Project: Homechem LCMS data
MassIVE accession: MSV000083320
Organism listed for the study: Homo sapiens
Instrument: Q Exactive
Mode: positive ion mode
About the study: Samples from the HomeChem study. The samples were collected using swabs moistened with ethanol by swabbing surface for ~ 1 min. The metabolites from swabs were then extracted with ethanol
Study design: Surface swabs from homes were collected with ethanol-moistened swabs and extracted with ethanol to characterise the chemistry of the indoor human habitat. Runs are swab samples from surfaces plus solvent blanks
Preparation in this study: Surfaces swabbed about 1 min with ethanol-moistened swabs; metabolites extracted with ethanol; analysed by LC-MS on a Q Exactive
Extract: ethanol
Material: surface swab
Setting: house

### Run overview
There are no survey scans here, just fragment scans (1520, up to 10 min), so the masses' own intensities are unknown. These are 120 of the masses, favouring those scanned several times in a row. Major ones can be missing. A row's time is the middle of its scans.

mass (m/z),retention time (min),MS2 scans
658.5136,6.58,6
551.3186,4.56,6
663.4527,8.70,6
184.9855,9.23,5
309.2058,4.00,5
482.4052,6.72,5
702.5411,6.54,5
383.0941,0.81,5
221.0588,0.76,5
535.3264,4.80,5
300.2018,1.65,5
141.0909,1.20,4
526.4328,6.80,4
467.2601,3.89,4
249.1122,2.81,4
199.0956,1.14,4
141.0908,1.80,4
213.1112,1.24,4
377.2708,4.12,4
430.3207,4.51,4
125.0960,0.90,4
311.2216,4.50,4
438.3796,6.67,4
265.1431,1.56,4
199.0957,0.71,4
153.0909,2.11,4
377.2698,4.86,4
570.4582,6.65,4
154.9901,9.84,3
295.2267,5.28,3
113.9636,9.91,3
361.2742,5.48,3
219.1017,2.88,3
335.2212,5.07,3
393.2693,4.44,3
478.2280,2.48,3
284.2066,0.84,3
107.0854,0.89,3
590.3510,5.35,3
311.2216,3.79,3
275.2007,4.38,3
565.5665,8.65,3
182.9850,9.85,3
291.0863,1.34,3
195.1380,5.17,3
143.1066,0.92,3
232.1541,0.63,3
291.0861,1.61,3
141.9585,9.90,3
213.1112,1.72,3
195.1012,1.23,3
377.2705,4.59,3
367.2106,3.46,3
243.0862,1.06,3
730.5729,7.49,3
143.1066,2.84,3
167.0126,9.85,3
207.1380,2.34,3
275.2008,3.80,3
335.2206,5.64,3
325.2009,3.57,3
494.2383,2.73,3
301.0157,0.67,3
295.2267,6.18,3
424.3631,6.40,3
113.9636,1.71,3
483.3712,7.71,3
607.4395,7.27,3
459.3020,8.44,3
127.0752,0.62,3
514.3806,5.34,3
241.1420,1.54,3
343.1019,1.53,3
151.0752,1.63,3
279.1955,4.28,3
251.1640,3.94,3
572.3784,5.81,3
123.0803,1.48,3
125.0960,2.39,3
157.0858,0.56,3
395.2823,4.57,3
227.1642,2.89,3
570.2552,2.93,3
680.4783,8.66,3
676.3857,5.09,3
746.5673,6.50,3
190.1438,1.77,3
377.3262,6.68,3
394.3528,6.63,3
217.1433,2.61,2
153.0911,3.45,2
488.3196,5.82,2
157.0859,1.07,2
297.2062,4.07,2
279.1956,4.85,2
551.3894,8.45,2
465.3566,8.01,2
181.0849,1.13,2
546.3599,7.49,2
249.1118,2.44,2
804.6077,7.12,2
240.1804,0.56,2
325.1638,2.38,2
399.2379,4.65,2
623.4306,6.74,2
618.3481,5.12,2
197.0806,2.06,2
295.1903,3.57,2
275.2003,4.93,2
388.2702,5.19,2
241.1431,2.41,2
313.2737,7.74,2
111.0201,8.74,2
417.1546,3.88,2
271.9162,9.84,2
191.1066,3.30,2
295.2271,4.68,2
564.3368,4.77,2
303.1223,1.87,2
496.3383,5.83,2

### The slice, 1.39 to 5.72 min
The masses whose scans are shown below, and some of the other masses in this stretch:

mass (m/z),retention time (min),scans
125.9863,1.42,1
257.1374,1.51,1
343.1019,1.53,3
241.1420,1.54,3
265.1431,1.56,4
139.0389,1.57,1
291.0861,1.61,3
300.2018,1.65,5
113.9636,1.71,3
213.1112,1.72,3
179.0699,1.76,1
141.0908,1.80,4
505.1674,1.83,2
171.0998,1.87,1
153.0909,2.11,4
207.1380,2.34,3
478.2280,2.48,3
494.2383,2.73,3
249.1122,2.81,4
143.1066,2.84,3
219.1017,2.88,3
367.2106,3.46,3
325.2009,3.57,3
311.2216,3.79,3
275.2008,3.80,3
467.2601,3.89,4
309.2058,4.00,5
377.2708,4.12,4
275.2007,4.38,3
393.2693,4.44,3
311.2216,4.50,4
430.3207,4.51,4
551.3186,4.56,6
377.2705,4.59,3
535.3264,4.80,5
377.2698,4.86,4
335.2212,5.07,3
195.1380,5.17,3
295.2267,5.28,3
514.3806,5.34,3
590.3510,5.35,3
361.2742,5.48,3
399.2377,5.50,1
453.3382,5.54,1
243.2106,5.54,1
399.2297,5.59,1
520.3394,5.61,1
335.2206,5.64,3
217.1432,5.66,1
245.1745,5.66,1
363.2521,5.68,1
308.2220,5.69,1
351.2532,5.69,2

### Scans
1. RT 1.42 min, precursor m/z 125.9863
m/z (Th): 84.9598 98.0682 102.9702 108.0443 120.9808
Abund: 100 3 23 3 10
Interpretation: Probably not a sample metabolite as such: calcium adduct ion, CaC3H4NO2+. Confidence 0.65.

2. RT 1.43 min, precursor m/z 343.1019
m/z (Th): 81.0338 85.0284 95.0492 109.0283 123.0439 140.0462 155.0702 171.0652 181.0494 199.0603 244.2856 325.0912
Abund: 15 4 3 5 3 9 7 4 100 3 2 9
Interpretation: [M+H-H2O]+ of C15H20O10; a weak lead is COc1cc(C(=O)OCC2OC(O)C(O)C(O)C2O)cc(OC)c1O or something close to it. Confidence 0.59. Class: Tannins.
Annotated peaks: 81.0338 C5H5O+; 109.0283 C6H5O2+; 155.0702 C8H11O3+; 171.0652 C8H11O4+; 181.0494 C9H9O4+; 325.0912 C15H17O8+ (H2O lost)

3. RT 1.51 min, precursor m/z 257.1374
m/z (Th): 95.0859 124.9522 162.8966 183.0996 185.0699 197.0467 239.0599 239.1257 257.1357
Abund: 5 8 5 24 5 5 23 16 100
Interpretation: Composition C11H22NaO5+; not identified further. This scan alone may not settle the call.

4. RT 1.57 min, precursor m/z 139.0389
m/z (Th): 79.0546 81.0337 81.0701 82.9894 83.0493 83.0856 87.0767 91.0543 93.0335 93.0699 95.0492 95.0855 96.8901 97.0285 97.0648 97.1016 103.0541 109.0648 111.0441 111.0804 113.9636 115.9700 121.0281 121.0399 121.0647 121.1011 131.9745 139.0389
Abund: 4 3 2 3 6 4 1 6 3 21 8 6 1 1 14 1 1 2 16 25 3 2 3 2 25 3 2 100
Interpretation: Composition C7H7O3+; not identified further.

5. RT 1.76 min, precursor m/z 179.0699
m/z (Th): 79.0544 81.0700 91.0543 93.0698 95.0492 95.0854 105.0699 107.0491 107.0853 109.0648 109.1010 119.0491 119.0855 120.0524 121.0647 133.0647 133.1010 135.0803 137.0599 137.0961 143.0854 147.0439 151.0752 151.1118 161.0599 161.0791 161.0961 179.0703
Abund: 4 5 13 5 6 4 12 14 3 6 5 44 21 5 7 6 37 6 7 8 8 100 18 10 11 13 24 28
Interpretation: [M+H]+ of C10H10O3; a weak lead is Methyl 4-hydroxycinnamate, COC(=O)C=Cc1ccc(O)cc1 or something close to it. Confidence 0.54.
Annotated peaks: 81.0700 C6H9+ (C4H2O3 lost); 91.0543 C7H7+ (C3H4O3 lost); 93.0698 C7H9+ (C3H2O3 lost); 95.0492 C6H7O+ (C4H4O2 lost); 105.0699 C8H9+ (C2H2O3 lost); 107.0491 C7H7O+ (C3H4O2 lost); 109.0648 C7H9O+ (C3H2O2 lost); 119.0491 C8H7O+ (C2H4O2 lost); 121.0647 C8H9O+ (C2H2O2 lost); 133.0647 C9H9O+ (CH2O2 lost); 137.0599 C8H9O2+ (C2H2O lost); 147.0439 C9H7O2+ (CH4O lost); 151.0752 C9H11O2+ (CO lost); 161.0599 C10H9O2+ (H2O lost); 179.0703 C10H11O3+ (precursor)
Possible structures for C10H10O3 [M+H]+ (probability): 0.34 Methyl 4-hydroxycinnamate, COC(=O)C=Cc1ccc(O)cc1; 0.07 Coniferyl aldehyde, COc1cc(C=CC=O)ccc1O; 0.59 something else

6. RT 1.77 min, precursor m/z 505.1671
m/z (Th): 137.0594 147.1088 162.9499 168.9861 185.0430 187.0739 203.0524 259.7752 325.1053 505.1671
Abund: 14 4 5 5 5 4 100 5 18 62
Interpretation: [M+Na]+ of C23H30O11; a weak lead is Hovetrichoside A, COc1cc(C(CO)C(OC2OC(CO)C(O)C(O)C2O)c2ccc(O)c(OC)c2)ccc1O or something close to it. Confidence 0.59.
Annotated peaks: 137.0594 C8H9O2+; 187.0739 C10H12NaO2+; 203.0524 C6H12NaO6+; 325.1053 C17H18NaO5+; 505.1671 C23H30NaO11+ (precursor)

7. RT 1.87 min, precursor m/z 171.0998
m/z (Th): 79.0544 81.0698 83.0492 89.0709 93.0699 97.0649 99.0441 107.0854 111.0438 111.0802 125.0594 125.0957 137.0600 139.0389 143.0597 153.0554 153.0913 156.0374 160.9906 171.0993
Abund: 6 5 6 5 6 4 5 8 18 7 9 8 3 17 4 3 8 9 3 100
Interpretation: By mass alone: 107.0854 C8H11+, 99.0441 C5H7O2+, 97.0649 C6H9O+, 93.0699 C7H9+, 83.0492 C5H7O+, 81.0698 C6H9+, 79.0544 C6H7+.

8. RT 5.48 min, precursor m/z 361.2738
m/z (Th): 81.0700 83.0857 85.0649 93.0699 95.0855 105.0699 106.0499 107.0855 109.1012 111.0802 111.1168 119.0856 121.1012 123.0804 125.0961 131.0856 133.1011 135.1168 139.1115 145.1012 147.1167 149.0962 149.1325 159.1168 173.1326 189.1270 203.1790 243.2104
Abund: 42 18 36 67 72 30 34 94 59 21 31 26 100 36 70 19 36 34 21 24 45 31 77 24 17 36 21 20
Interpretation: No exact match. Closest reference: FA 18:4 ethyl ester ([M+H]+ 305.2475), shifted by +56.0262 (+C3H4O). So [M+H]+ of C23H36O3. The formula is firmer than the structure.
Annotated peaks: 81.0700 C6H9+; 83.0857 C6H11+; 85.0649 C5H9O+; 93.0699 C7H9+; 95.0855 C7H11+; 105.0699 C8H9+; 107.0855 C8H11+; 109.1012 C8H13+; 111.0802 C7H11O+; 119.0856 C9H11+; 123.0804 C8H11O+; 131.0856 C10H11+; 133.1011 C10H13+; 135.1168 C10H15+; 139.1115 C9H15O+; 145.1012 C11H13+; 147.1167 C11H15+; 149.0962 C10H13O+; 149.1325 C11H17+; 159.1168 C12H15+; 173.1326 C13H17+; 189.1270 C13H17O+

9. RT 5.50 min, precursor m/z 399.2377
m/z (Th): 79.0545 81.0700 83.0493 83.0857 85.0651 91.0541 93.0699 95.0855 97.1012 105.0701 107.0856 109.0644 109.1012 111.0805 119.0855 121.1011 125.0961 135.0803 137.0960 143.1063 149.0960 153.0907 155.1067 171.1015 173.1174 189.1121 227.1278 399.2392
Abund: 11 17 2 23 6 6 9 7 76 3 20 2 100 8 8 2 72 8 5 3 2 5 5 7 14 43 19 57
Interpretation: Composition C21H35O7+; not identified further. Possibly formed in the source. Confidence 0.94.
Annotated peaks: 79.0545 C6H7+; 81.0700 C6H9+; 83.0857 C6H11+; 85.0651 C5H9O+; 91.0541 C7H7+; 93.0699 C7H9+; 95.0855 C7H11+; 97.1012 C7H13+; 107.0856 C8H11+; 109.1012 C8H13+; 111.0805 C7H11O+; 119.0855 C9H11+; 137.0960 C9H13O+; 153.0907 C9H13O2+; 155.1067 C9H15O2+; 171.1015 C9H15O3+; 173.1174 C9H17O3+; 189.1121 C9H17O4+; 227.1278 C12H19O4+; 399.2392 C21H35O7+ (precursor)

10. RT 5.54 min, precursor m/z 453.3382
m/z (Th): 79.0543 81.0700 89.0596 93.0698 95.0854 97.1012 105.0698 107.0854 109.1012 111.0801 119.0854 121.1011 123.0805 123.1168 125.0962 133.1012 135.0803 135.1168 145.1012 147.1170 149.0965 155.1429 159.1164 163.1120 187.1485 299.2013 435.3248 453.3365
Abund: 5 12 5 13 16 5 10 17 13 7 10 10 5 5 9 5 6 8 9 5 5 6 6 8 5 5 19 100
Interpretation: Composition C30H45O3+; not identified further. Confidence 1.00.
Annotated peaks: 79.0543 C6H7+; 81.0700 C6H9+; 93.0698 C7H9+; 95.0854 C7H11+; 97.1012 C7H13+; 105.0698 C8H9+; 107.0854 C8H11+; 109.1012 C8H13+; 111.0801 C7H11O+; 119.0854 C9H11+; 123.0805 C8H11O+; 123.1168 C9H15+; 133.1012 C10H13+; 135.1168 C10H15+; 145.1012 C11H13+; 147.1170 C11H15+; 149.0965 C10H13O+; 155.1429 C10H19O+; 159.1164 C12H15+; 163.1120 C11H15O+; 187.1485 C14H19+; 299.2013 C20H27O2+; 435.3248 C30H43O2+ (H2O lost); 453.3365 C30H45O3+ (precursor)

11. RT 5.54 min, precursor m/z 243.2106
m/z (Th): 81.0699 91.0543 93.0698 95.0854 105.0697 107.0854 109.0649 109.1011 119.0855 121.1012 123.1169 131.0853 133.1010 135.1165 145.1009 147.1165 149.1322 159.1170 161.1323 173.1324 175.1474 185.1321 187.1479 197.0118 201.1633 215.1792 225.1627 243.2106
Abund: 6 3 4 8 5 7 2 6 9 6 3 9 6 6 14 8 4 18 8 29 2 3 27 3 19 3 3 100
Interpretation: Composition C18H27+; not identified further. Confidence 1.00.
Annotated peaks: 81.0699 C6H9+; 91.0543 C7H7+; 93.0698 C7H9+; 95.0854 C7H11+; 105.0697 C8H9+; 107.0854 C8H11+; 109.1011 C8H13+; 119.0855 C9H11+; 123.1169 C9H15+; 131.0853 C10H11+; 133.1010 C10H13+; 135.1165 C10H15+; 145.1009 C11H13+ (C7H14 lost); 147.1165 C11H15+ (C7H12 lost); 149.1322 C11H17+ (C7H10 lost); 159.1170 C12H15+ (C6H12 lost); 161.1323 C12H17+ (C6H10 lost); 173.1324 C13H17+ (C5H10 lost); 175.1474 C13H19+ (C5H8 lost); 185.1321 C14H17+ (C4H10 lost); 187.1479 C14H19+ (C4H8 lost); 201.1633 C15H21+ (C3H6 lost); 215.1792 C16H23+ (C2H4 lost); 243.2106 C18H27+ (precursor)

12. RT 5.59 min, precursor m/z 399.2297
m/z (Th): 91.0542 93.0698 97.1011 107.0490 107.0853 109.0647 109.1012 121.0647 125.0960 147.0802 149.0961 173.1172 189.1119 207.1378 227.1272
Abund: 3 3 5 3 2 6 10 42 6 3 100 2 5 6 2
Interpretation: Composition C23H36KO3+; not identified further. This ion alone may not settle the call. Confidence 0.95.
Annotated peaks: 97.1011 C7H13+; 109.0647 C7H9O+; 109.1012 C8H13+; 121.0647 C8H9O+; 149.0961 C10H13O+; 207.1378 C13H19O2+

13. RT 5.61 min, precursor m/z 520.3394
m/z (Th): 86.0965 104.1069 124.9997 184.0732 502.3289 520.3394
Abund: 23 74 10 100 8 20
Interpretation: Level 3: LPC 18:2 | C26H50NO7P | [M+H]+.
Annotated peaks: 86.0965 C5H12N+; 104.1069 C5H14NO+; 124.9997 C2H6O4P+; 184.0732 C5H15NO4P+; 502.3289 C26H49NO6P+ (H2O lost); 520.3394 C26H51NO7P+ (precursor)

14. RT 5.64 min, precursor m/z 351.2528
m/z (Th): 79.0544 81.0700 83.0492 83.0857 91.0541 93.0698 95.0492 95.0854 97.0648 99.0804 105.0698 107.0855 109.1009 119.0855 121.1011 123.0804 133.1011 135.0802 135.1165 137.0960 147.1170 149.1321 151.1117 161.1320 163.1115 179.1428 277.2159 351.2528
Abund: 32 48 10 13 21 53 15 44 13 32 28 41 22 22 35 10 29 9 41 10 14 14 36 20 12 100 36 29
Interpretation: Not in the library, but it fragments like FA 18:3;O offset by +56.0262 = +C3H4O. Formula C21H34O4, [M+H]+.
Annotated peaks: 79.0544 C6H7+; 81.0700 C6H9+; 83.0492 C5H7O+; 83.0857 C6H11+; 91.0541 C7H7+; 93.0698 C7H9+; 95.0492 C6H7O+; 95.0854 C7H11+; 97.0648 C6H9O+; 99.0804 C6H11O+; 105.0698 C8H9+; 107.0855 C8H11+; 109.1009 C8H13+; 119.0855 C9H11+; 123.0804 C8H11O+; 133.1011 C10H13+; 135.1165 C10H15+; 137.0960 C9H13O+; 147.1170 C11H15+; 149.1321 C11H17+; 151.1117 C10H15O+; 161.1320 C12H17+; 163.1115 C11H15O+; 179.1428 C12H19O+; 277.2159 C18H29O2+ (C3H6O2 lost); 351.2528 C21H35O4+ (precursor)

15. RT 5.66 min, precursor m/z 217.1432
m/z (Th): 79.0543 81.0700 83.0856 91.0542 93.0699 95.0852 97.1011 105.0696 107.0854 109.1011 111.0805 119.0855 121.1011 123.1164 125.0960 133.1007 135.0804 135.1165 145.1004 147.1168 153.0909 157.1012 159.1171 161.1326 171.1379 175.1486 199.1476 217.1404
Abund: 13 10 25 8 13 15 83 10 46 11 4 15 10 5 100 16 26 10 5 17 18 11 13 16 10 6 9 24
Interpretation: Composition C11H21O4+; not identified further. Confidence 1.00.
Annotated peaks: 79.0543 C6H7+; 81.0700 C6H9+; 83.0856 C6H11+; 91.0542 C7H7+; 93.0699 C7H9+; 95.0852 C7H11+; 97.1011 C7H13+; 105.0696 C8H9+; 107.0854 C8H11+; 109.1011 C8H13+; 119.0855 C9H11+; 123.1164 C9H15+ (C2H6O4 lost); 133.1007 C10H13+; 135.1165 C10H15+; 145.1004 C11H13+; 153.0909 C9H13O2+; 171.1379 C10H19O2+ (CH2O2 lost)

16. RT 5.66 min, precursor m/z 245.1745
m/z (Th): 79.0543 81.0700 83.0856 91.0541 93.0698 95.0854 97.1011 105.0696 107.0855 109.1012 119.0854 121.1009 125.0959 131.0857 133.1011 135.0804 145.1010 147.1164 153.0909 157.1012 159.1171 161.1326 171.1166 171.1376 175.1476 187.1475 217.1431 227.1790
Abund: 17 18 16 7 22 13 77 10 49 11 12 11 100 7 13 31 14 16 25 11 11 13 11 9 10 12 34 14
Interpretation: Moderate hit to Diethyl azelate, CCOC(=O)CCCCCCCC(=O)OCC; C13H24O4 as [M+H]+. The formula is firmer than the structure.
Annotated peaks: 81.0700 C6H9+; 83.0856 C6H11+; 91.0541 C7H7+; 93.0698 C7H9+; 95.0854 C7H11+; 97.1011 C7H13+; 107.0855 C8H11+; 109.1012 C8H13+; 171.1376 C10H19O2+ (C3H6O2 lost); 217.1431 C11H21O4+ (C2H4 lost)

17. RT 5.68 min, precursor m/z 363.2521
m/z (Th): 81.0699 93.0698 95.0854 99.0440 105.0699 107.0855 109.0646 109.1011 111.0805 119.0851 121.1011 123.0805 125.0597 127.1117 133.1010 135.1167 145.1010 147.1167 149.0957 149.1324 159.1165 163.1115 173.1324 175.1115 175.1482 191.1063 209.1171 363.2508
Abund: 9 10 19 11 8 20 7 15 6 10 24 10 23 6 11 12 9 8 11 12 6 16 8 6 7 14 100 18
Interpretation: Composition C22H35O4+; not identified further. Confidence 0.99.
Annotated peaks: 81.0699 C6H9+; 93.0698 C7H9+; 95.0854 C7H11+; 99.0440 C5H7O2+; 105.0699 C8H9+; 107.0855 C8H11+; 109.0646 C7H9O+; 109.1011 C8H13+; 111.0805 C7H11O+; 119.0851 C9H11+; 123.0805 C8H11O+; 125.0597 C7H9O2+; 127.1117 C8H15O+; 133.1010 C10H13+; 135.1167 C10H15+; 145.1010 C11H13+; 147.1167 C11H15+; 149.0957 C10H13O+; 149.1324 C11H17+; 159.1165 C12H15+; 163.1115 C11H15O+; 173.1324 C13H17+; 175.1115 C12H15O+; 175.1482 C13H19+; 191.1063 C12H15O2+; 209.1171 C12H17O3+; 363.2508 C22H35O4+ (precursor)

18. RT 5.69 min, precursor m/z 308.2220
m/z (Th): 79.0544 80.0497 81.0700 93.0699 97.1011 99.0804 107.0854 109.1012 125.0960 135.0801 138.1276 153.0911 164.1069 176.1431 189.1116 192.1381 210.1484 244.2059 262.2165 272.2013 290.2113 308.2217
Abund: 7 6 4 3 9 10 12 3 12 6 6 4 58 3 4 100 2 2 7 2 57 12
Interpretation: Composition C18H30NO3+; not identified further. Confidence 1.00.
Annotated peaks: 79.0544 C6H7+; 80.0497 C5H6N+; 81.0700 C6H9+; 97.1011 C7H13+; 99.0804 C6H11O+; 107.0854 C8H11+; 138.1276 C9H16N+; 164.1069 C10H14NO+; 192.1381 C12H18NO+; 262.2165 C17H28NO+ (CH2O2 lost); 290.2113 C18H28NO2+ (H2O lost); 308.2217 C18H30NO3+ (precursor)

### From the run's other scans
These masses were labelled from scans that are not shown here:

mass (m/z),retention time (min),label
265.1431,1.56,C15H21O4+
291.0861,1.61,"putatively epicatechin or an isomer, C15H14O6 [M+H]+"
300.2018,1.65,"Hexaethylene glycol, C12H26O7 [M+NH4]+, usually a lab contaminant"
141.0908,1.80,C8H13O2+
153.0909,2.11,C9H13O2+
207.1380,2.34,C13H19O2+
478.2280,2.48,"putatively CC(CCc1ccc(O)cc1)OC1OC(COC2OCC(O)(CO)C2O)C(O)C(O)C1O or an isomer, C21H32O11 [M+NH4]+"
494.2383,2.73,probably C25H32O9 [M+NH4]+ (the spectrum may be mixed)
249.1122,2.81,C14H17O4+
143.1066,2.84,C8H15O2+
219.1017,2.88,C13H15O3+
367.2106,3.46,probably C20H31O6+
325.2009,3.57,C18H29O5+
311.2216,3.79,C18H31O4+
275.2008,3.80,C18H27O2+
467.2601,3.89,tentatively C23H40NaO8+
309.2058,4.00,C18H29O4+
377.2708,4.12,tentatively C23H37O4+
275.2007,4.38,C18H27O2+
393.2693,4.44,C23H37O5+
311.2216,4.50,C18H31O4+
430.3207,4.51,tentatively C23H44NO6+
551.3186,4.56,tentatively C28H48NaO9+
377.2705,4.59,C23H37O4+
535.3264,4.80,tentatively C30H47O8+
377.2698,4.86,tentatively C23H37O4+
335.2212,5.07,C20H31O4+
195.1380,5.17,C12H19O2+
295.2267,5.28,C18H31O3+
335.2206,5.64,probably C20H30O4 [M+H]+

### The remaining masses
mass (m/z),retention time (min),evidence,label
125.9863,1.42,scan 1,probably a calcium adduct ion
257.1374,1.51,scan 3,probably C11H22NaO5+
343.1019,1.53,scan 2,"tentatively COc1cc(C(=O)OCC2OC(O)C(O)C(O)C2O)cc(OC)c1O or an isomer, C15H20O10 [M+H-H2O]+"
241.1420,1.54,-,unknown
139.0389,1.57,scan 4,probably C7H7O3+
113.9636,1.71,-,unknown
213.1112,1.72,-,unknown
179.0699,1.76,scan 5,"tentatively Methyl 4-hydroxycinnamate or an isomer, C10H10O3 [M+H]+"
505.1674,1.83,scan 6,"tentatively Hovetrichoside A or an isomer, C23H30O11 [M+Na]+"
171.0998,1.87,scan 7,unknown
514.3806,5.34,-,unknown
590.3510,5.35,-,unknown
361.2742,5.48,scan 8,probably C23H36O3 [M+H]+
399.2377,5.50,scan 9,C21H35O7+
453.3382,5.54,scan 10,C30H45O3+
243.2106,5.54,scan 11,C18H27+
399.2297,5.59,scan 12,probably C23H36KO3+
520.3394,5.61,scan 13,"LPC 18:2, C26H50NO7P [M+H]+"
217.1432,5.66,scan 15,C11H21O4+
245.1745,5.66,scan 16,"tentatively Diethyl azelate or an isomer, C13H24O4 [M+H]+, usually a lab contaminant"
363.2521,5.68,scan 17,C22H35O4+
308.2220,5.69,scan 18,C18H30NO3+
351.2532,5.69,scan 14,probably C21H34O4 [M+H]+